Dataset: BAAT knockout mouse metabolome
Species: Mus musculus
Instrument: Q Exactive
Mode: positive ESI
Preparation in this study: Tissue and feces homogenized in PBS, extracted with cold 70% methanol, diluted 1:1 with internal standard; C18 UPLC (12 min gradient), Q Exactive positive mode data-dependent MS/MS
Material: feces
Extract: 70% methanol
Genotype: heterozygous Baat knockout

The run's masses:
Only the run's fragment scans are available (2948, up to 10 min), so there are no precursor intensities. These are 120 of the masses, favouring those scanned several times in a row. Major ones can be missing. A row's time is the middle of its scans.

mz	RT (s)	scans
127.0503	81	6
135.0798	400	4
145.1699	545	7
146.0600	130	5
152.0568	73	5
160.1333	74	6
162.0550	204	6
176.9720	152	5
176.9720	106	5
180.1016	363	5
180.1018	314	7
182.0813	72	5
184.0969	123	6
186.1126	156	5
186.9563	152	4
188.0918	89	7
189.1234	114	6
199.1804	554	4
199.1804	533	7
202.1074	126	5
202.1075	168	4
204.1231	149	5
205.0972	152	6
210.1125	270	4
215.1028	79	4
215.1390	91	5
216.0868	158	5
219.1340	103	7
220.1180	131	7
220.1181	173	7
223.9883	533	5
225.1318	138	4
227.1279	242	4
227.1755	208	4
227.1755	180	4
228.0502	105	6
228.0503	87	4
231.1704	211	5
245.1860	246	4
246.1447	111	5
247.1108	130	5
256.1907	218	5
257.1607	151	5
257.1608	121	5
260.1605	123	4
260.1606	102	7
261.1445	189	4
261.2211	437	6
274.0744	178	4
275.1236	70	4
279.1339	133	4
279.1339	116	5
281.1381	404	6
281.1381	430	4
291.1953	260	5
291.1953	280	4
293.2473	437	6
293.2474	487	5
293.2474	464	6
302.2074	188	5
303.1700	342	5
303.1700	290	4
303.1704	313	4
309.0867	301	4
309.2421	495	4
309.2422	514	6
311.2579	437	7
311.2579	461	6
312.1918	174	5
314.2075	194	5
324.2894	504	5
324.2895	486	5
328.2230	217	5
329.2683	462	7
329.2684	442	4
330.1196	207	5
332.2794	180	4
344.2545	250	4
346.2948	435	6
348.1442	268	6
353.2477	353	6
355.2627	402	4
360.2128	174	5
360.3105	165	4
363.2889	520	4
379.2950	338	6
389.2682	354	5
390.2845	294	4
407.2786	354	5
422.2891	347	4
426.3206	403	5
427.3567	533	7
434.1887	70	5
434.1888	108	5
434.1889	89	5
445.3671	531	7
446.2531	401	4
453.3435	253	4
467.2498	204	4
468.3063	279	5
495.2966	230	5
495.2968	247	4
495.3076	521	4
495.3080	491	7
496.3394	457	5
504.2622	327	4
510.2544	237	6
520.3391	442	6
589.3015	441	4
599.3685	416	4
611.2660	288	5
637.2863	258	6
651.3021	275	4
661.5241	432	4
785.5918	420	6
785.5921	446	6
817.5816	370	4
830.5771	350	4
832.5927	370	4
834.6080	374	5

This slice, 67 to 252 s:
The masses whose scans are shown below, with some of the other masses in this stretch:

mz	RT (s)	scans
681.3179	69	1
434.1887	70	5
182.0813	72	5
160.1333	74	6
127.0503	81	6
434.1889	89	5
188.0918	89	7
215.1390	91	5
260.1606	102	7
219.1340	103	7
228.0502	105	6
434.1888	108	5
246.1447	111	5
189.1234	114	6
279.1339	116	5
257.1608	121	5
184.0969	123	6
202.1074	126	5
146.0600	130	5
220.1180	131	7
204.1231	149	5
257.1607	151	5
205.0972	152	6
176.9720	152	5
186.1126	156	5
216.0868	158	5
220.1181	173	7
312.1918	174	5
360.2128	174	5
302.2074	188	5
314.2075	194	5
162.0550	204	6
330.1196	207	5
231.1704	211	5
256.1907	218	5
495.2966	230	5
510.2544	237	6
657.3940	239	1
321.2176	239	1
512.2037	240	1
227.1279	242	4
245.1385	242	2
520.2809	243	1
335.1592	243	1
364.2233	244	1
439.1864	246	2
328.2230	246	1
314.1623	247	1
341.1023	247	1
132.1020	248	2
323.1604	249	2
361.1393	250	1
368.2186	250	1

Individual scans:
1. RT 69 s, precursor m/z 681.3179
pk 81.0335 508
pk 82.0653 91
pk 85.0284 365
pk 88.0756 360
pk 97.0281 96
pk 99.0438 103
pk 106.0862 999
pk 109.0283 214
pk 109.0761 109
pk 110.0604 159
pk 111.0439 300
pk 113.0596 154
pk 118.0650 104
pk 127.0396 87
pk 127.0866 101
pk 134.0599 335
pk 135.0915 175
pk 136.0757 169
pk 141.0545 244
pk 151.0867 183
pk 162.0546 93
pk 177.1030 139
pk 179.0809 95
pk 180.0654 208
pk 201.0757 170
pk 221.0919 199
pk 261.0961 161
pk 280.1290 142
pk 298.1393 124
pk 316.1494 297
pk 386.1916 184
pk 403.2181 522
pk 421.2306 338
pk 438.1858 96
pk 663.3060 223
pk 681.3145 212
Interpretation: Ranked ion formulas (unconfirmed): C28H49N4O15+, score 0.18. Mass differences fit H2O to 663.3060. Small ions: 151.0867 C8H11N2O+, 141.0545 C7H9O3+, 136.0757 C8H10NO+, 135.0915 C8H11N2+, 127.0866 C6H11N2O+, 127.0396 C6H7O3+, 118.0650 C8H8N+, 113.0596 C6H9O2+, 111.0439 C6H7O2+, 110.0604 C6H8NO+, 109.0761 C6H9N2+, 109.0283 C6H5O2+, 106.0862 C4H12NO2+, 99.0438 C5H7O2+, 97.0281 C5H5O2+, 88.0756 C4H10NO+, 85.0284 C4H5O2+, 82.0653 C5H8N+, 81.0335 C5H5O+.

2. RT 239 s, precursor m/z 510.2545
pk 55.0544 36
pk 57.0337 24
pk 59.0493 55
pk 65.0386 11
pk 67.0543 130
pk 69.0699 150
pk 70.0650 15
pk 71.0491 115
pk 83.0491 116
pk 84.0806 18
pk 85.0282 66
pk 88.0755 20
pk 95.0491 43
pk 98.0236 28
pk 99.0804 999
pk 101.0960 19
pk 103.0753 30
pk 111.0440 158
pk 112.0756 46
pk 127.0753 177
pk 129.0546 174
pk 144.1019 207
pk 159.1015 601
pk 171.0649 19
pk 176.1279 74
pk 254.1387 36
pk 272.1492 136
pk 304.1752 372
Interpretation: Ranked ion formulas (unconfirmed): C22H40NO12+, score 0.90. If C22H40NO12+: assigned ions: 304.1752 C14H26NO6+, 272.1492 C13H22NO5+, 176.1279 C8H18NO3+, 159.1015 C8H15O3+, 129.0546 C6H9O3+, 127.0753 C7H11O2+, 111.0440 C6H7O2+, 99.0804 C6H11O+, 95.0491 C6H7O+, 85.0282 C4H5O2+, 83.0491 C5H7O+, 71.0491 C4H7O+, 69.0699 C5H9+, 67.0543 C5H7+, 59.0493 C3H7O+.

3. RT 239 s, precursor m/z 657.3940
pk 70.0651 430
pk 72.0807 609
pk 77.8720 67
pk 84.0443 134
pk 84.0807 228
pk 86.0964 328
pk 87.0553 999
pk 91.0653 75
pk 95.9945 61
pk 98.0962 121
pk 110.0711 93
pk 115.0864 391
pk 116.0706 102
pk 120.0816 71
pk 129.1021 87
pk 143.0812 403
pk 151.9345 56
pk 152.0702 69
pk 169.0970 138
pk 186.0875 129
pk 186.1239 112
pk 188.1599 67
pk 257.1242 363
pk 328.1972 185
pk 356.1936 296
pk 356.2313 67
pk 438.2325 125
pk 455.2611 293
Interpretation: Tentative composition C29H53N8O9+. Estimated probability 0.65.
Peak formulas, by exact mass: 70.0651 = C4H8N+; 72.0807 = C4H10N+; 84.0443 = C4H6NO+; 84.0807 = C5H10N+; 86.0964 = C5H12N+; 87.0553 = C3H7N2O+; 98.0962 = C6H12N+; 110.0711 = C5H8N3+; 115.0864 = C5H11N2O+; 116.0706 = C5H10NO2+; 120.0816 = C8H10N+; 129.1021 = C6H13N2O+; 143.0812 = C6H11N2O2+; 152.0702 = C8H10NO2+; 169.0970 = C8H13N2O2+; 186.0875 = C7H12N3O3+; 186.1239 = C8H16N3O2+; 257.1242 = C10H17N4O4+; 356.1936 = C15H26N5O5+; 455.2611 = C20H35N6O6+

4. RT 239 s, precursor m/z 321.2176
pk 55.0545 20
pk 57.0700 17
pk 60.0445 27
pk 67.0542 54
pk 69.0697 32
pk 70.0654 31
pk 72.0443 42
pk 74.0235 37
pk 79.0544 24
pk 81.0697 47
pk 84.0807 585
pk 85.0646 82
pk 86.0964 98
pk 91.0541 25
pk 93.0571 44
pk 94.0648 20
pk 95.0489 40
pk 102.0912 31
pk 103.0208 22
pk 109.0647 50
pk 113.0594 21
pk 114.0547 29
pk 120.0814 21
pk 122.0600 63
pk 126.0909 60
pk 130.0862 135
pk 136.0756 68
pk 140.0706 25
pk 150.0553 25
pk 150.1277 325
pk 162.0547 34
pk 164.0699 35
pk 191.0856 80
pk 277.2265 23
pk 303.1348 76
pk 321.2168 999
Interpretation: Ranked ion formulas (unconfirmed): C18H29N2O3+, score 0.28. Small ions: 150.1277 C10H16N+, 136.0756 C8H10NO+, 130.0862 C6H12NO2+, 122.0600 C7H8NO+, 109.0647 C7H9O+, 102.0912 C5H12NO+, 95.0489 C6H7O+, 86.0964 C5H12N+, 85.0646 C5H9O+, 84.0807 C5H10N+, 81.0697 C6H9+, 74.0235 C2H4NO2+, 72.0443 C3H6NO+, 70.0654 C4H8N+, 69.0697 C5H9+, 67.0542 C5H7+.

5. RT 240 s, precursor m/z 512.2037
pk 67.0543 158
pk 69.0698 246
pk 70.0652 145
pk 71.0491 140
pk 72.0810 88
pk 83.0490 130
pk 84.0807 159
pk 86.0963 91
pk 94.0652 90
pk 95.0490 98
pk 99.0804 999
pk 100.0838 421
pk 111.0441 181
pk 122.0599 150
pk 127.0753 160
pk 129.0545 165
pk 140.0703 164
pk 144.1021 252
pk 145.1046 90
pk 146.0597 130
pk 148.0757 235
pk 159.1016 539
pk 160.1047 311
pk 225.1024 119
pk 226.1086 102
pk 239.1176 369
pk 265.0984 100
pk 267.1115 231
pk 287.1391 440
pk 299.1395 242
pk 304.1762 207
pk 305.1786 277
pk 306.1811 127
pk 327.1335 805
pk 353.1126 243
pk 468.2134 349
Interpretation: Mass differences fit CO2 to 468.2134. Small ions: 159.1016 C8H15O3+, 144.1021 C7H14NO2+, 140.0703 C7H10NO2+, 129.0545 C6H9O3+, 127.0753 C7H11O2+, 122.0599 C7H8NO+, 111.0441 C6H7O2+, 99.0804 C6H11O+, 95.0490 C6H7O+, 94.0652 C6H8N+, 86.0963 C5H12N+, 84.0807 C5H10N+, 83.0490 C5H7O+, 72.0810 C4H10N+, 71.0491 C4H7O+, 70.0652 C4H8N+, 69.0698 C5H9+, 67.0543 C5H7+.

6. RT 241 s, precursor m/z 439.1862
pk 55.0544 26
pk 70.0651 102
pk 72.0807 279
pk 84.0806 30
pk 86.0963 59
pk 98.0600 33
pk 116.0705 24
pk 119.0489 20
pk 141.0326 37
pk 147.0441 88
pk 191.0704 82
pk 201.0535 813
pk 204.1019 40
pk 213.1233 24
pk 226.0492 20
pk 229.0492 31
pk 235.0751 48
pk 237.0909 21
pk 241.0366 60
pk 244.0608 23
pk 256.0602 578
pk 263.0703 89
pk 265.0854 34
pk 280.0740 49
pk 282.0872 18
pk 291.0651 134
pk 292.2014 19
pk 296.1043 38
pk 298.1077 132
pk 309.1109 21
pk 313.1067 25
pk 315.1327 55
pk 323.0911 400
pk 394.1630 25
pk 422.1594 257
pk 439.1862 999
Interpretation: Ion C24H27N2O6+, likely [M+H]+ of C24H26N2O6; structure open. A better scan would help confirm this. Estimated probability 0.81.
Peak formulas, by exact mass: 70.0651 = C4H8N+; 72.0807 = C4H10N+; 86.0963 = C5H12N+; 98.0600 = C5H8NO+; 147.0441 = C9H7O2+; 191.0704 = C11H11O3+; 201.0535 = C12H9O3+; 204.1019 = C12H14NO2+; 235.0751 = C16H11O2+; 256.0602 = C14H10NO4+ (loss of C10H17NO2); 263.0703 = C17H11O3+ (loss of C7H16N2O3); 265.0854 = C17H13O3+ (loss of C7H14N2O3); 291.0651 = C18H11O4+ (loss of C6H16N2O2); 298.1077 = C17H16NO4+ (loss of C7H11NO2); 315.1327 = C17H19N2O4+ (loss of C7H8O2); 323.0911 = C19H15O5+ (loss of C5H12N2O); 422.1594 = C24H24NO6+ (loss of NH3); 439.1862 = C24H27N2O6+ precursor

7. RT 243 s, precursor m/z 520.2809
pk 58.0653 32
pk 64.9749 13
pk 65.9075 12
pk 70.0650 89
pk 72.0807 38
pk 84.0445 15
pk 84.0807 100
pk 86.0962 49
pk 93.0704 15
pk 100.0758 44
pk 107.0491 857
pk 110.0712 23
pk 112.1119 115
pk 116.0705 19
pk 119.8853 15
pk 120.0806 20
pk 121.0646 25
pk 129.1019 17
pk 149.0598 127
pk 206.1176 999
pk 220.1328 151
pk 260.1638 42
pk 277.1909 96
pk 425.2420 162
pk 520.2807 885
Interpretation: Small ions: 112.1119 C7H14N+, 107.0491 C7H7O+, 84.0807 C5H10N+, 70.0650 C4H8N+.

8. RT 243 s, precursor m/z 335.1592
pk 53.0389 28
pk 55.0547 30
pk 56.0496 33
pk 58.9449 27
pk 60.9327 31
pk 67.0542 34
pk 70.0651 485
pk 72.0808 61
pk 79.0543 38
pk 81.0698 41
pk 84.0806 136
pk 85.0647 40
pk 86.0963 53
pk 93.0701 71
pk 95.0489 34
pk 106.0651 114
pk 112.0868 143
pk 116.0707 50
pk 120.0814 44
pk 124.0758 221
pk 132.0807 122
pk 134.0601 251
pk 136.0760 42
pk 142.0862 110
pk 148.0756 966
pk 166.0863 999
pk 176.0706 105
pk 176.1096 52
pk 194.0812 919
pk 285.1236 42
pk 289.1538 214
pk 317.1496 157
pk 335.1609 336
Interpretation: Tentative composition C17H23N2O5+. A better scan would help confirm this. Estimated probability 0.89.
Peak formulas, by exact mass: 70.0651 = C4H8N+; 72.0808 = C4H10N+; 81.0698 = C6H9+; 84.0806 = C5H10N+; 85.0647 = C5H9O+; 86.0963 = C5H12N+; 93.0701 = C7H9+; 106.0651 = C7H8N+; 116.0707 = C5H10NO2+; 120.0814 = C8H10N+; 124.0758 = C7H10NO+; 132.0807 = C9H10N+; 134.0601 = C8H8NO+; 136.0760 = C8H10NO+ (loss of C9H13NO4); 142.0862 = C7H12NO2+ (loss of C10H11NO3); 148.0756 = C9H10NO+ (loss of C8H13NO4); 166.0863 = C9H12NO2+ (loss of C8H11NO3); 176.0706 = C10H10NO2+ (loss of C7H13NO3); 194.0812 = C10H12NO3+ (loss of C7H11NO2); 285.1236 = C16H17N2O3+; 289.1538 = C16H21N2O3+ (loss of CH2O2); 317.1496 = C17H21N2O4+ (loss of H2O); 335.1609 = C17H23N2O5+ precursor

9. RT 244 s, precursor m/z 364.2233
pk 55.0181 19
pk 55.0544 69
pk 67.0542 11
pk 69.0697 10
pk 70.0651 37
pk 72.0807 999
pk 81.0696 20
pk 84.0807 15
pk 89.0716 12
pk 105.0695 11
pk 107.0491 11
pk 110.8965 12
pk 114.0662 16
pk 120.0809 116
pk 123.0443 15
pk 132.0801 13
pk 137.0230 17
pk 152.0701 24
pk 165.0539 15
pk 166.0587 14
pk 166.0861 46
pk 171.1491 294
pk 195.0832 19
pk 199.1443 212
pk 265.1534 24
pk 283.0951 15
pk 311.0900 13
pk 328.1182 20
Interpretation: Likely Val-Val-Phe, CC(C)C(N)C(=O)NC(C(=O)NC(Cc1ccccc1)C(=O)O)C(C)C or a close isomer (C19H29N3O4, [M+H]+). Estimated probability 0.75. Likely class: Polypeptides.
Peak formulas, by exact mass: 55.0544 = C4H7+; 72.0807 = C4H10N+; 120.0809 = C8H10N+; 166.0861 = C9H12NO2+ (loss of C10H18N2O2); 171.1491 = C9H19N2O+ (loss of C10H11NO3); 199.1443 = C10H19N2O2+ (loss of C9H11NO2)

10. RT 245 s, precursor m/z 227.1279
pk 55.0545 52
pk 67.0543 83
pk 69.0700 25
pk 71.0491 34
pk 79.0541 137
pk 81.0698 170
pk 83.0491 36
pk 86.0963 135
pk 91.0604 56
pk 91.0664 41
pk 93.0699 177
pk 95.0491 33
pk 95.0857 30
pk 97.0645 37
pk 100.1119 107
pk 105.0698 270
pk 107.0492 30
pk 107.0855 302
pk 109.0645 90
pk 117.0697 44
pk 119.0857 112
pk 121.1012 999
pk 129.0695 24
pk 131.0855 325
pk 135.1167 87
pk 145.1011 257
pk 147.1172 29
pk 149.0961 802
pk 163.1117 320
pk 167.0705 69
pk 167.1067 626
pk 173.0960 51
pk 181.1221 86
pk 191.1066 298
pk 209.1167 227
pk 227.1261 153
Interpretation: Mass differences fit H2O to 209.1167, 2 H2O to 191.1066, C2H4O2 to 167.1067, CH2O2 + H2O to 163.1117. Small ions: 167.0705 C9H11O3+, 163.1117 C11H15O+, 149.0961 C10H13O+, 135.1167 C10H15+, 121.1012 C9H13+, 119.0857 C9H11+, 109.0645 C7H9O+, 107.0855 C8H11+, 105.0698 C8H9+, 93.0699 C7H9+, 86.0963 C5H12N+, 81.0698 C6H9+, 79.0541 C6H7+, 67.0543 C5H7+, 55.0545 C4H7+.

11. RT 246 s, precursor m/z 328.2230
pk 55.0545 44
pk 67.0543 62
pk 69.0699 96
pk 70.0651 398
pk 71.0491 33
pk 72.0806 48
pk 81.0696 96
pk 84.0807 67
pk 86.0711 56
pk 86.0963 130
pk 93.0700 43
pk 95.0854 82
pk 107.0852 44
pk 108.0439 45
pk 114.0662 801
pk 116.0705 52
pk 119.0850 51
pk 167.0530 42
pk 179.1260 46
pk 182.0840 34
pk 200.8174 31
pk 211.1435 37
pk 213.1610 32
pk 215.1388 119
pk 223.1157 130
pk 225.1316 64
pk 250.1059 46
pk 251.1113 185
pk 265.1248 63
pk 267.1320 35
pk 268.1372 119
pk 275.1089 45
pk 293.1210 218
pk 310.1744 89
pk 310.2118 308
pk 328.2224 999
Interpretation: Ion C16H30N3O4+, likely [M+H]+ of C16H29N3O4; structure open. A better scan would help confirm this. Estimated probability 0.79.
Peak formulas, by exact mass: 55.0545 = C4H7+; 67.0543 = C5H7+; 69.0699 = C5H9+; 70.0651 = C4H8N+; 71.0491 = C4H7O+; 72.0806 = C4H10N+; 81.0696 = C6H9+; 84.0807 = C5H10N+; 86.0711 = C3H8N3+; 86.0963 = C5H12N+; 93.0700 = C7H9+; 95.0854 = C7H11+; 107.0852 = C8H11+; 108.0439 = C6H6NO+; 114.0662 = C4H8N3O+; 119.0850 = C9H11+; 211.1435 = C11H19N2O2+ (loss of C5H11NO2); 215.1388 = C10H19N2O3+ (loss of C6H11NO); 310.2118 = C16H28N3O3+ (loss of H2O); 328.2224 = C16H30N3O4+ precursor
Structure candidates for C16H29N3O4 [M+H]+, most likely first: Ile-Val-Pro, CCC(C)C(N)C(=O)NC(C(=O)N1CCCC1C(=O)O)C(C)C 0.10; Leu-Val-Pro, CC(C)CC(N)C(=O)NC(C(=O)N1CCCC1C(=O)O)C(C)C 0.04; Val-Ile-Pro, CCC(C)C(NC(=O)C(N)C(C)C)C(=O)N1CCCC1C(=O)O 0.04; other 0.82

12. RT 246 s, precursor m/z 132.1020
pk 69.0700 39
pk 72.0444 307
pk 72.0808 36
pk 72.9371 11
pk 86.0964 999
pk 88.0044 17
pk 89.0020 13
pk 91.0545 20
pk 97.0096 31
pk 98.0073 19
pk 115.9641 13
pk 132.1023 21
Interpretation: [M+H]+ of C6H13NO2; a weak lead is Leucine, CC(C)CC(N)C(=O)O or something close to it. Estimated probability 0.68.
Peak formulas, by exact mass: 72.0444 = C3H6NO+ (loss of C3H8O); 86.0964 = C5H12N+ (loss of CH2O2); 132.1023 = C6H14NO2+ precursor

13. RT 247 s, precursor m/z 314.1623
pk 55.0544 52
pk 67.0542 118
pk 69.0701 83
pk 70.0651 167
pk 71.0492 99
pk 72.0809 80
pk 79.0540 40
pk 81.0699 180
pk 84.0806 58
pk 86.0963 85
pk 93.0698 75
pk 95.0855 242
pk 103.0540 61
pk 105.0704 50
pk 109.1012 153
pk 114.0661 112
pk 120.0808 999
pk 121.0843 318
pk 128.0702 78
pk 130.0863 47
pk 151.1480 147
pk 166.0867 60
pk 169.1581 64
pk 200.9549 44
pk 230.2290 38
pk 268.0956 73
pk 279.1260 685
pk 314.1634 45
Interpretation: Mass differences fit H2O + NH3 to 279.1260. Small ions: 166.0867 C9H12NO2+, 151.1480 C11H19+, 120.0808 C8H10N+, 114.0661 C4H8N3O+, 109.1012 C8H13+, 103.0540 C8H7+, 95.0855 C7H11+, 93.0698 C7H9+, 86.0963 C5H12N+, 84.0806 C5H10N+, 81.0699 C6H9+, 72.0809 C4H10N+, 71.0492 C4H7O+, 70.0651 C4H8N+, 69.0701 C5H9+, 67.0542 C5H7+, 55.0544 C4H7+.

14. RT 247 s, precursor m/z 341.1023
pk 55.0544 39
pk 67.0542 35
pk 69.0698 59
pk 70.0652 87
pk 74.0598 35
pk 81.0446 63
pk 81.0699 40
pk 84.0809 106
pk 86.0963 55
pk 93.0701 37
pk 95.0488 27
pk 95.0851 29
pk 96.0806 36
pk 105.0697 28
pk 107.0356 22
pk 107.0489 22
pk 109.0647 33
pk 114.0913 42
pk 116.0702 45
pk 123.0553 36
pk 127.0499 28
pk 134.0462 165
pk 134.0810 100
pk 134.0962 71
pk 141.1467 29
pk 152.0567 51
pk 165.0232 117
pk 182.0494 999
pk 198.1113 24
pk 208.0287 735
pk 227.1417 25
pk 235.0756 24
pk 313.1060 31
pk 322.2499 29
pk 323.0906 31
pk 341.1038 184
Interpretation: Ranked ion formulas (unconfirmed): C12H17N6O4S+, score 0.72. If right, neutral C12H16N6O4S, [M+H]+. If C12H17N6O4S+: peaks explained: 208.0287 C7H6N5OS+, 182.0494 C6H8N5S+, 165.0232 C6H5N4S+, 152.0567 C5H6N5O+, 134.0962 C9H12N+, 134.0810 C5H12NO3+, 134.0462 C5H4N5+, 116.0702 C5H10NO2+, 114.0913 C6H12NO+, 86.0963 C5H12N+, 84.0809 C5H10N+, 81.0699 C6H9+, 81.0446 C4H5N2+, 70.0652 C4H8N+, 69.0698 C5H9+.

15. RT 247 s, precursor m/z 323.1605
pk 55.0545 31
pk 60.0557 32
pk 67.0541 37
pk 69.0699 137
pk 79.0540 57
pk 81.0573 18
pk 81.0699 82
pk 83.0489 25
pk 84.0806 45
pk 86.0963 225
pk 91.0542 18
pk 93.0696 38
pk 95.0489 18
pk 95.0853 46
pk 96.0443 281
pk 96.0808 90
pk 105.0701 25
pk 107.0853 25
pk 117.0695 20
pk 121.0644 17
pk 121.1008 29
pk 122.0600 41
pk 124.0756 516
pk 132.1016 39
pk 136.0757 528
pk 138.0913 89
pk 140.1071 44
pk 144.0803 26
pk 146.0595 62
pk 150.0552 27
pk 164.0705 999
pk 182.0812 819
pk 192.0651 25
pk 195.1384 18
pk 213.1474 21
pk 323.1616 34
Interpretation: Ranked ion formulas (unconfirmed): C16H23N2O5+, score 0.89. If right, neutral C16H22N2O5, [M+H]+. If C16H23N2O5+: assigned ions: 182.0812 C9H12NO3+, 164.0705 C9H10NO2+, 146.0595 C9H8NO+, 140.1071 C8H14NO+, 138.0913 C8H12NO+, 136.0757 C8H10NO+, 124.0756 C7H10NO+, 122.0600 C7H8NO+, 96.0808 C6H10N+, 96.0443 C5H6NO+, 95.0853 C7H11+, 86.0963 C5H12N+, 84.0806 C5H10N+, 81.0699 C6H9+, 79.0540 C6H7+, 69.0699 C5H9+.

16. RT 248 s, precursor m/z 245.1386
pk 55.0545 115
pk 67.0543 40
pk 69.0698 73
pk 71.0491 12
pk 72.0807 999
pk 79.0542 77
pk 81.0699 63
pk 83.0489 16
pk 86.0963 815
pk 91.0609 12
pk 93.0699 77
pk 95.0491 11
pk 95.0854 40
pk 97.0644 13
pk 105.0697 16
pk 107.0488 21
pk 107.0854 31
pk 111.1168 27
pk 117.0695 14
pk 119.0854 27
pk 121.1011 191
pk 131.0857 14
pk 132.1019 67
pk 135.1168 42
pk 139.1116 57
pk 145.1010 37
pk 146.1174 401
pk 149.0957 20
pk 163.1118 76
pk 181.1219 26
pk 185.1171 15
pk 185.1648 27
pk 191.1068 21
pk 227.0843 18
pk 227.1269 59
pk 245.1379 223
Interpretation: Small ions: 139.1116 C9H15O+, 121.1011 C9H13+, 93.0699 C7H9+, 86.0963 C5H12N+, 81.0699 C6H9+, 79.0542 C6H7+, 72.0807 C4H10N+, 69.0698 C5H9+, 55.0545 C4H7+.

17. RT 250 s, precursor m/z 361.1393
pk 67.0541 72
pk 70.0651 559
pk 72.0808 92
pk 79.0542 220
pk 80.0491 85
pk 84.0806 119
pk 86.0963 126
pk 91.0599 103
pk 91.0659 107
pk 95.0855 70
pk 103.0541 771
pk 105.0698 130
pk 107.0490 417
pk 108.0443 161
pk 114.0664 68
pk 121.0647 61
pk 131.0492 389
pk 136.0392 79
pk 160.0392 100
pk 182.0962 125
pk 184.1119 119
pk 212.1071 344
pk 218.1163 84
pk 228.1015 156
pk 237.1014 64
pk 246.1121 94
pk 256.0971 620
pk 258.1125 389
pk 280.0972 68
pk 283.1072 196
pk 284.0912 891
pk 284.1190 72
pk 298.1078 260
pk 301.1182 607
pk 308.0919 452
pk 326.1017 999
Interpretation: Tentative composition C18H21N2O6+. A better scan would help confirm this. Estimated probability 0.52.
Peak formulas, by exact mass: 67.0541 = C5H7+; 70.0651 = C4H8N+; 72.0808 = C4H10N+; 79.0542 = C6H7+; 80.0491 = C5H6N+; 84.0806 = C5H10N+; 86.0963 = C5H12N+; 95.0855 = C7H11+; 103.0541 = C8H7+; 105.0698 = C8H9+; 107.0490 = C7H7O+; 108.0443 = C6H6NO+; 121.0647 = C8H9O+; 131.0492 = C9H7O+; 136.0392 = C7H6NO2+; 160.0392 = C9H6NO2+; 182.0962 = C13H12N+ (loss of C5H9NO6); 184.1119 = C13H14N+ (loss of C5H7NO6); 212.1071 = C14H14NO+ (loss of C4H7NO5); 228.1015 = C14H14NO2+ (loss of C4H7NO4); 237.1014 = C15H13N2O+ (loss of C3H8O5); 246.1121 = C14H16NO3+ (loss of C4H5NO3); 256.0971 = C15H14NO3+ (loss of C3H7NO3); 258.1125 = C15H16NO3+ (loss of C3H5NO3); 280.0972 = C17H14NO3+; 283.1072 = C16H15N2O3+ (loss of C2H6O3); 284.0912 = C16H14NO4+ (loss of C2H7NO2); 298.1078 = C17H16NO4+ (loss of CH5NO2); 301.1182 = C16H17N2O4+ (loss of C2H4O2); 308.0919 = C18H14NO4+ (loss of 2 H2O + NH3); 326.1017 = C18H16NO5+ (loss of H2O + NH3)

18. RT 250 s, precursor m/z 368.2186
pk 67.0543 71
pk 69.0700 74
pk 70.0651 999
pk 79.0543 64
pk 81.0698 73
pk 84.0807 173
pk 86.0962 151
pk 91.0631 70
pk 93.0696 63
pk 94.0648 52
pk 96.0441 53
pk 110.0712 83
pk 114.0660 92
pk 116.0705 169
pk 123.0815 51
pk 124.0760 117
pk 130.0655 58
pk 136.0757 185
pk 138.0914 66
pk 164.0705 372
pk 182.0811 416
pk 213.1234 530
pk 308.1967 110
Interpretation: Ranked ion formulas (unconfirmed): C18H30N3O5+, score 0.12. Mass differences fit C2H4O2 to 308.1967. Small ions: 138.0914 C8H12NO+, 136.0757 C8H10NO+, 130.0655 C9H8N+, 124.0760 C7H10NO+, 116.0705 C5H10NO2+, 114.0660 C4H8N3O+, 110.0712 C5H8N3+, 96.0441 C5H6NO+, 94.0648 C6H8N+, 93.0696 C7H9+, 86.0962 C5H12N+, 84.0807 C5H10N+, 81.0698 C6H9+, 79.0543 C6H7+, 70.0651 C4H8N+, 69.0700 C5H9+, 67.0543 C5H7+.

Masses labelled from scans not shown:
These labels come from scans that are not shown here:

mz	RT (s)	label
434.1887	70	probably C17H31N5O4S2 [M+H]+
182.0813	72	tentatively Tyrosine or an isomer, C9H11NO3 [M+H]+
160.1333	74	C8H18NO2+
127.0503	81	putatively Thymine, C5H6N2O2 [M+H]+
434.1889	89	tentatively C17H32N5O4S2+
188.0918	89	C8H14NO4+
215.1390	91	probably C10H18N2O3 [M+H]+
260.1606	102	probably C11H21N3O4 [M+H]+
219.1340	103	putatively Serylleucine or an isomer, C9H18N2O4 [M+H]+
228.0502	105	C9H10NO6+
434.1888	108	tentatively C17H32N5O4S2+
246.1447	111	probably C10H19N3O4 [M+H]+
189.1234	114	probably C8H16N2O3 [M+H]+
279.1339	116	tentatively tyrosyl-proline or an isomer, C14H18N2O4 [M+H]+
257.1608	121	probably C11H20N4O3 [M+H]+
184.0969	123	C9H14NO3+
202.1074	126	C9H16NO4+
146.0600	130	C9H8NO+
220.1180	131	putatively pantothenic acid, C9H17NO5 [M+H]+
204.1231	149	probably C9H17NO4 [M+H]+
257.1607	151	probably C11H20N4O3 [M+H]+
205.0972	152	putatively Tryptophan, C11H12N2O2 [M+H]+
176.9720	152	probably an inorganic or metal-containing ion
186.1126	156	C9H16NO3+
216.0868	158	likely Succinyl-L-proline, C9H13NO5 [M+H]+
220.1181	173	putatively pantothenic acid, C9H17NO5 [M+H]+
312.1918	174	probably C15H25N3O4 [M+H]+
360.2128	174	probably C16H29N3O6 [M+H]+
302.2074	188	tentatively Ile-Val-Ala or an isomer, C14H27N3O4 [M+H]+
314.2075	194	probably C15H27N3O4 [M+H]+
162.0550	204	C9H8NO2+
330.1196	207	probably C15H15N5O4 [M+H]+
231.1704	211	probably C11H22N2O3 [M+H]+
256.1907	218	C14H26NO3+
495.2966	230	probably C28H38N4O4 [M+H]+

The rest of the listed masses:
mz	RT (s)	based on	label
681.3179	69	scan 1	unlabelled
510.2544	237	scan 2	unlabelled
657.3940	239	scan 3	tentatively C29H53N8O9+
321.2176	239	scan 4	unlabelled
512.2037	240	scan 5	unlabelled
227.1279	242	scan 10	unlabelled
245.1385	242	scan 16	unlabelled
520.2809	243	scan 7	unlabelled
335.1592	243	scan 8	tentatively C17H23N2O5+
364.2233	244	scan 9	likely Val-Val-Phe or an isomer, C19H29N3O4 [M+H]+
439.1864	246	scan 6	probably C24H26N2O6 [M+H]+
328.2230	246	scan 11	probably C16H29N3O4 [M+H]+
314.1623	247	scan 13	unlabelled
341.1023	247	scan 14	unlabelled
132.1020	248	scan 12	tentatively Leucine or an isomer, C6H13NO2 [M+H]+
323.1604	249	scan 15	unlabelled
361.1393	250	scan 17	tentatively C18H21N2O6+
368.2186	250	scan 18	unlabelled